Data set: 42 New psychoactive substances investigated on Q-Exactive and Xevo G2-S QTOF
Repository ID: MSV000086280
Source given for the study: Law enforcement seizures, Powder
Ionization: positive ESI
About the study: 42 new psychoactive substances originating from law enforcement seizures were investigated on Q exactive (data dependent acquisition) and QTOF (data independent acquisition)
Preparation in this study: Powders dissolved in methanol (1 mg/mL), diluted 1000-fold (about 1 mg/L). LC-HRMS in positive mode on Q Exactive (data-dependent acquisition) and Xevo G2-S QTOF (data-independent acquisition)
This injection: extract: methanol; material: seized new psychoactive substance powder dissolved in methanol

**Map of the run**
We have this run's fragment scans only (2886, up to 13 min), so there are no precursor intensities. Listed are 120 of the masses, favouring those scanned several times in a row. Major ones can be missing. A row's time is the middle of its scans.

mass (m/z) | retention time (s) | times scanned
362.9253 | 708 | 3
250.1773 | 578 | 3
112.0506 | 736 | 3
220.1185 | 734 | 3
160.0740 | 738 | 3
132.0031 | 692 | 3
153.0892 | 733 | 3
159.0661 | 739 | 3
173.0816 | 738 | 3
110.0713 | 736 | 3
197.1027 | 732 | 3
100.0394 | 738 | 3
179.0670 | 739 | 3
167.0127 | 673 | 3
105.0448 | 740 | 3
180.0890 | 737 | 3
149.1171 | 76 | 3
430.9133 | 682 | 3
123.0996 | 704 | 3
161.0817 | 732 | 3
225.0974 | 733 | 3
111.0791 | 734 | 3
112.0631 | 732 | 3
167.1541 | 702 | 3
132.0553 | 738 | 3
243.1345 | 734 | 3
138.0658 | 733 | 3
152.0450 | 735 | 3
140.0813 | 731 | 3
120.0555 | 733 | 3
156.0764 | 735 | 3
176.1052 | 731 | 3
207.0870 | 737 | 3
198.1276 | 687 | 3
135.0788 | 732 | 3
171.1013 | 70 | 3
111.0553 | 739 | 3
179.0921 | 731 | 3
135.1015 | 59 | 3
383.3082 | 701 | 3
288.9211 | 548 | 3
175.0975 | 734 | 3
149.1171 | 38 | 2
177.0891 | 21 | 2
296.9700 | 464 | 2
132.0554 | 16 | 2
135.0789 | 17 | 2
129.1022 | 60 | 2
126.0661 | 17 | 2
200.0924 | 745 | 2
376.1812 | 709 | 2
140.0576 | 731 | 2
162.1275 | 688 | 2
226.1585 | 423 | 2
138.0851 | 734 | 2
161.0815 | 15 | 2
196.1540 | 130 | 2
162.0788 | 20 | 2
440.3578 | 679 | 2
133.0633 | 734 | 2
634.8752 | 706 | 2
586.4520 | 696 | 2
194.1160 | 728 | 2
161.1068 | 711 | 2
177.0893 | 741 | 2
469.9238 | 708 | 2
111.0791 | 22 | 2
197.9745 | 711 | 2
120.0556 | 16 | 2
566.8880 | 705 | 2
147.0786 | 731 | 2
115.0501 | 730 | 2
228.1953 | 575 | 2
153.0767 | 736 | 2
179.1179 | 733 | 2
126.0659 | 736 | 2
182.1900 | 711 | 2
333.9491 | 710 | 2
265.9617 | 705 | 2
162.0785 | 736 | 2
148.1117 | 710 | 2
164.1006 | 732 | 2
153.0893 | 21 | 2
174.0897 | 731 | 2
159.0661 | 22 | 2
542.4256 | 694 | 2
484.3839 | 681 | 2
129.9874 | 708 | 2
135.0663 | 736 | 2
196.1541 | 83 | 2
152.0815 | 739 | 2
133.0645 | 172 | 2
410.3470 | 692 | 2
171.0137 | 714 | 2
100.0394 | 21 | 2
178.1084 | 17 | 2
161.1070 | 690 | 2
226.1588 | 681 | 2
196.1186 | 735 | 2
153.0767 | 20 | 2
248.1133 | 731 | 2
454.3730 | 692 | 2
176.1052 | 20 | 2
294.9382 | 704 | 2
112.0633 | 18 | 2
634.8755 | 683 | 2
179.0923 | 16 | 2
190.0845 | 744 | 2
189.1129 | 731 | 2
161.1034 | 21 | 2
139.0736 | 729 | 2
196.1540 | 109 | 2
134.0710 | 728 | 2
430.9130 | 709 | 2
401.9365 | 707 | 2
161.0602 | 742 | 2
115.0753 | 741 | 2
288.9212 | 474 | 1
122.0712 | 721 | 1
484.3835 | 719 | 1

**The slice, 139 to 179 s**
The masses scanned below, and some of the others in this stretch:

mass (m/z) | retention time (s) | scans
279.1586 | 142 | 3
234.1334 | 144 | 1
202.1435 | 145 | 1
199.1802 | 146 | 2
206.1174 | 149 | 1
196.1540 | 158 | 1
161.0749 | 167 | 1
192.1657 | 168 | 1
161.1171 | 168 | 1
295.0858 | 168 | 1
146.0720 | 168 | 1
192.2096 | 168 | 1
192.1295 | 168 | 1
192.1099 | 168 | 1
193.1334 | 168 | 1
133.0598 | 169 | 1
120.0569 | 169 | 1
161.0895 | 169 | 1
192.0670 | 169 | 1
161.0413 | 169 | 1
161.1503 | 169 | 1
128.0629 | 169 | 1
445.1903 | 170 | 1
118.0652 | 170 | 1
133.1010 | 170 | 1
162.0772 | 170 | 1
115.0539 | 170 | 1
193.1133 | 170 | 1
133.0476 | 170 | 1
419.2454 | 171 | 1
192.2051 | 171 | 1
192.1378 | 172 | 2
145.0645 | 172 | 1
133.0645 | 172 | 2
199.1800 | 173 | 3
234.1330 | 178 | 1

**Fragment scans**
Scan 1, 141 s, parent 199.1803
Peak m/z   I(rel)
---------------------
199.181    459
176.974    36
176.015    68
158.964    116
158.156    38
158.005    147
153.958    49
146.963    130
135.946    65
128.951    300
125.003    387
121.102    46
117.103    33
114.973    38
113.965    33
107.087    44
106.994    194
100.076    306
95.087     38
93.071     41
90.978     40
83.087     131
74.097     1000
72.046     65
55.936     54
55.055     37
C11H23N2O+; most likely C11H22N2O as [M+H]+. No structure assigned. Likely class: Organic carbonic acids and derivatives.
Chance of each structure for C11H22N2O [M+H]+:
  3-cyclohexyl-1,1-diethylurea, CCN(CC)C(=O)NC1CCCCC1 36%
  none of these 64%
Fragment ions:
  72.046: C3H6NO+ (loss of C8H17N)
  74.097: C4H12N+ (loss of C7H11NO)
  83.087: C6H11+ (loss of C5H12N2O)
  93.071: C7H9+
  100.076: C5H10NO+ (loss of C6H13N)
  107.087: C8H11+
  121.102: C9H13+
  199.181: C11H23N2O+ precursor

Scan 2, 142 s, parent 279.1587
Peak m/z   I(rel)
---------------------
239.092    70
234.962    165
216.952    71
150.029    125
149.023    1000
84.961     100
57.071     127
C16H23O4+; most likely C16H22O4 as [M+H]+. No structure assigned. Likely class: Benzene and substituted derivatives.
Chance of each structure for C16H22O4 [M+H]+:
  Dibutyl phthalate, CCCCOC(=O)c1ccccc1C(=O)OCCCC 29%
  Diisobutyl phthalate, CC(C)COC(=O)c1ccccc1C(=O)OCC(C)C 8%
  none of these 63%
Fragment ions:
  57.071: C4H9+
  149.023: C8H5O3+ (loss of C8H18O)

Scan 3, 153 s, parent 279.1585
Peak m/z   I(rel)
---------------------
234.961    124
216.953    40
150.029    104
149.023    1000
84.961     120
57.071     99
C16H23O4+; most likely C16H22O4 as [M+H]+. No structure assigned.
Fragment ions:
  57.071: C4H9+
  149.023: C8H5O3+ (loss of C8H18O)

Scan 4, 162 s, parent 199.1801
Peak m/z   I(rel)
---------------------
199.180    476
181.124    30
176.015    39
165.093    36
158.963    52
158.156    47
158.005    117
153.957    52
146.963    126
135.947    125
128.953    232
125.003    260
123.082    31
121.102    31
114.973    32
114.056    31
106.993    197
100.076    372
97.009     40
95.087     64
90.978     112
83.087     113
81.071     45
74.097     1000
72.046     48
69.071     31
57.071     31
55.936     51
C11H23N2O+; most likely C11H22N2O as [M+H]+. No structure assigned. Likely class: Organic carbonic acids and derivatives.
Chance of each structure for C11H22N2O [M+H]+:
  3-cyclohexyl-1,1-diethylurea, CCN(CC)C(=O)NC1CCCCC1 36%
  none of these 64%
Fragment ions:
  72.046: C3H6NO+ (loss of C8H17N)
  74.097: C4H12N+ (loss of C7H11NO)
  81.071: C6H9+ (loss of C5H14N2O)
  83.087: C6H11+ (loss of C5H12N2O)
  95.087: C7H11+ (loss of C4H12N2O)
  100.076: C5H10NO+ (loss of C6H13N)
  158.156: C9H20NO+ (loss of C2H3N)
  199.180: C11H23N2O+ precursor

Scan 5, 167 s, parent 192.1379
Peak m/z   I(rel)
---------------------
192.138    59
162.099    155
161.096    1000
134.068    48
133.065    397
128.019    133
Composition C12H18NO+; not identified further.
Fragment ions:
  133.065: C9H9O+ (loss of C3H9N)
  161.096: C11H13O+ (loss of CH5N)
  192.138: C12H18NO+ precursor

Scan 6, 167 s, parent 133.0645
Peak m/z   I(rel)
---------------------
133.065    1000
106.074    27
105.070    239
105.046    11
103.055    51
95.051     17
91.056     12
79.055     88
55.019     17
Composition C9H9O+; not identified further.
Fragment ions:
  55.019: C3H3O+ (loss of C6H6)
  79.055: C6H7+ (loss of C3H2O)
  91.056: C7H7+ (loss of C2H2O)
  95.051: C6H7O+ (loss of C3H2)
  103.055: C8H7+ (loss of CH2O)
  105.070: C8H9+ (loss of CO)
  133.065: C9H9O+ precursor

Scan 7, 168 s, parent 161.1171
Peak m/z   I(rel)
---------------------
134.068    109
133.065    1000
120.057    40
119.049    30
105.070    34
Ion formula probably C8H17O3+. Much of the strong signal is not assigned to this ion.

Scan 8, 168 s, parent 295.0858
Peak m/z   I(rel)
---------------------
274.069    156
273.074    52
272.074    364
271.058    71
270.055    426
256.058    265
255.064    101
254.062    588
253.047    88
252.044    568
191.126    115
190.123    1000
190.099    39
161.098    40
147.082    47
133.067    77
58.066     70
Low-mass fragments fit 58.066 C3H8N+. Candidate ion formulas, none certain: C12H15N4O3S+ 0.13. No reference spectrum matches.

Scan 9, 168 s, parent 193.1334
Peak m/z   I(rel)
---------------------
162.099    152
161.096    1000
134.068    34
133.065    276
C11H17N2O+; most likely C11H16N2O as [M+H]+. No structure assigned.

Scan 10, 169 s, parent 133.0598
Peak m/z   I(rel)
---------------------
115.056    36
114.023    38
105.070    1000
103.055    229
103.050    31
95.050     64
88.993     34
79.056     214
Formula: undetermined. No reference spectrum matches.

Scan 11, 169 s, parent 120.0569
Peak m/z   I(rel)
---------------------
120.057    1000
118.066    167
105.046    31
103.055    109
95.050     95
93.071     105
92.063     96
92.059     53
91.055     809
Mass differences fit CO to 92.063. Low-mass fragments fit 103.055 C8H7+, 91.055 C7H7+. Often a marker: 91.055 (benzyl or tropylium); isomers are possible. Formula: undetermined. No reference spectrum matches.

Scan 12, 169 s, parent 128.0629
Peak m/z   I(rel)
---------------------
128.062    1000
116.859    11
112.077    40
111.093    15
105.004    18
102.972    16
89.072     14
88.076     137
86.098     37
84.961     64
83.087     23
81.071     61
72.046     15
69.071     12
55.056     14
Formula: undetermined. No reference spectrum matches.

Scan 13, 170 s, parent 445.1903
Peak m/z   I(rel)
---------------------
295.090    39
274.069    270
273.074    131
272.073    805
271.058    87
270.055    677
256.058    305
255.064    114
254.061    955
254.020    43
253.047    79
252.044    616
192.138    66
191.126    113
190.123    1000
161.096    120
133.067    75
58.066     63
Low-mass fragments fit 58.066 C3H8N+. Candidate ion formulas, none certain: C22H29N4O4S+ 0.20. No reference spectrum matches.

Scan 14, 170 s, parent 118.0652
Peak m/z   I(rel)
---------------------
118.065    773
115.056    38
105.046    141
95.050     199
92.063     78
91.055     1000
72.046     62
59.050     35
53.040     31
Composition C8H8N+; not identified further.
Fragment ions:
  91.055: C7H7+ (loss of HCN)
  118.065: C8H8N+ precursor

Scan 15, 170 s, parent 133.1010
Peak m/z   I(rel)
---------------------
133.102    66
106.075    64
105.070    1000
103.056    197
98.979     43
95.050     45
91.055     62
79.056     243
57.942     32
Composition C10H13+; not identified further.
Fragment ions:
  79.056: C6H7+ (loss of C4H6)
  91.055: C7H7+ (loss of C3H6)
  103.056: C8H7+ (loss of C2H6)
  105.070: C8H9+ (loss of C2H4)
  133.102: C10H13+ precursor

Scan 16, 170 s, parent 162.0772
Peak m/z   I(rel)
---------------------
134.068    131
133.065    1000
C7H8N5+; most likely C7H7N5 as [M+H]+. No structure assigned.

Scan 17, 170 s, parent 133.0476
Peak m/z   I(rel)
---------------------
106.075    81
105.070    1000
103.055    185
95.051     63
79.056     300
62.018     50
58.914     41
Formula: undetermined. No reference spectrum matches.

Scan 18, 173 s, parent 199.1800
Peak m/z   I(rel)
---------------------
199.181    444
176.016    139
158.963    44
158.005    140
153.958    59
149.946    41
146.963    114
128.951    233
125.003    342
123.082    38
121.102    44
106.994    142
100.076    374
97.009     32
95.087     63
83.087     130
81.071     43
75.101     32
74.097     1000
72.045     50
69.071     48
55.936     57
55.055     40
C11H23N2O+; most likely C11H22N2O as [M+H]+. No structure assigned. Likely class: Organic carbonic acids and derivatives.
Chance of each structure for C11H22N2O [M+H]+:
  3-cyclohexyl-1,1-diethylurea, CCN(CC)C(=O)NC1CCCCC1 36%
  none of these 64%
Fragment ions:
  69.071: C5H9+ (loss of C6H14N2O)
  72.045: C3H6NO+ (loss of C8H17N)
  74.097: C4H12N+ (loss of C7H11NO)
  81.071: C6H9+ (loss of C5H14N2O)
  83.087: C6H11+ (loss of C5H12N2O)
  95.087: C7H11+ (loss of C4H12N2O)
  100.076: C5H10NO+ (loss of C6H13N)
  121.102: C9H13+
  199.181: C11H23N2O+ precursor

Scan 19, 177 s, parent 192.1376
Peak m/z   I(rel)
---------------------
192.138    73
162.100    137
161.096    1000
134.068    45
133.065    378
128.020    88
Composition C12H18NO+; not identified further.
Fragment ions:
  133.065: C9H9O+ (loss of C3H9N)
  161.096: C11H13O+ (loss of CH5N)
  192.138: C12H18NO+ precursor

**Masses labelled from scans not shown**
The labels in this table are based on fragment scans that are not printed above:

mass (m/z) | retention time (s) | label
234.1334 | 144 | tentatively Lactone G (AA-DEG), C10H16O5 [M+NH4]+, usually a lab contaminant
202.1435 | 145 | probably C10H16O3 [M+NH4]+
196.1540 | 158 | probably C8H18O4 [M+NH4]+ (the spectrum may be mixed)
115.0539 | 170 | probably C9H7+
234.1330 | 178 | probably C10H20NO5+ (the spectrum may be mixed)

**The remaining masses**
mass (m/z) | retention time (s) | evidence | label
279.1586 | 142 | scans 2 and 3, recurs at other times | probably C16H22O4 [M+H]+ (perhaps background, or a peak's tail)
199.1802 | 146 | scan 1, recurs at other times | probably C11H22N2O [M+H]+ (perhaps background, or a peak's tail)
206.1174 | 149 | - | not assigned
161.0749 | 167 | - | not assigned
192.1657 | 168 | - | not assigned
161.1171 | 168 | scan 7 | tentatively C8H17O3+ (the spectrum may be mixed)
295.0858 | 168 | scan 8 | not assigned
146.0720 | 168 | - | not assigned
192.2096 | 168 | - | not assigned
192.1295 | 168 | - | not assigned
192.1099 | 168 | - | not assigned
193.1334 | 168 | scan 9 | probably C11H16N2O [M+H]+
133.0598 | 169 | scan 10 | not assigned
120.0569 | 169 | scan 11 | not assigned
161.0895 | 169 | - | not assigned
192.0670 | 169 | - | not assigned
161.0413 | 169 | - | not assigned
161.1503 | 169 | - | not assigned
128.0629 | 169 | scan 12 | not assigned
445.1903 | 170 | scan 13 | not assigned
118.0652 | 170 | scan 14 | C8H8N+
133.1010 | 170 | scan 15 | C10H13+
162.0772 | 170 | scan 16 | probably C7H7N5 [M+H]+
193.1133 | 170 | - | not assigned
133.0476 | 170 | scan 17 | not assigned
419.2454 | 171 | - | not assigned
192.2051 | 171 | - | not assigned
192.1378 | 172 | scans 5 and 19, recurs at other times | C12H18NO+ (perhaps background, or a peak's tail)
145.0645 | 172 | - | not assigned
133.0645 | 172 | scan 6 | C9H9O+
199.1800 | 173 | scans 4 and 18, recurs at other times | probably C11H22N2O [M+H]+ (perhaps background, or a peak's tail)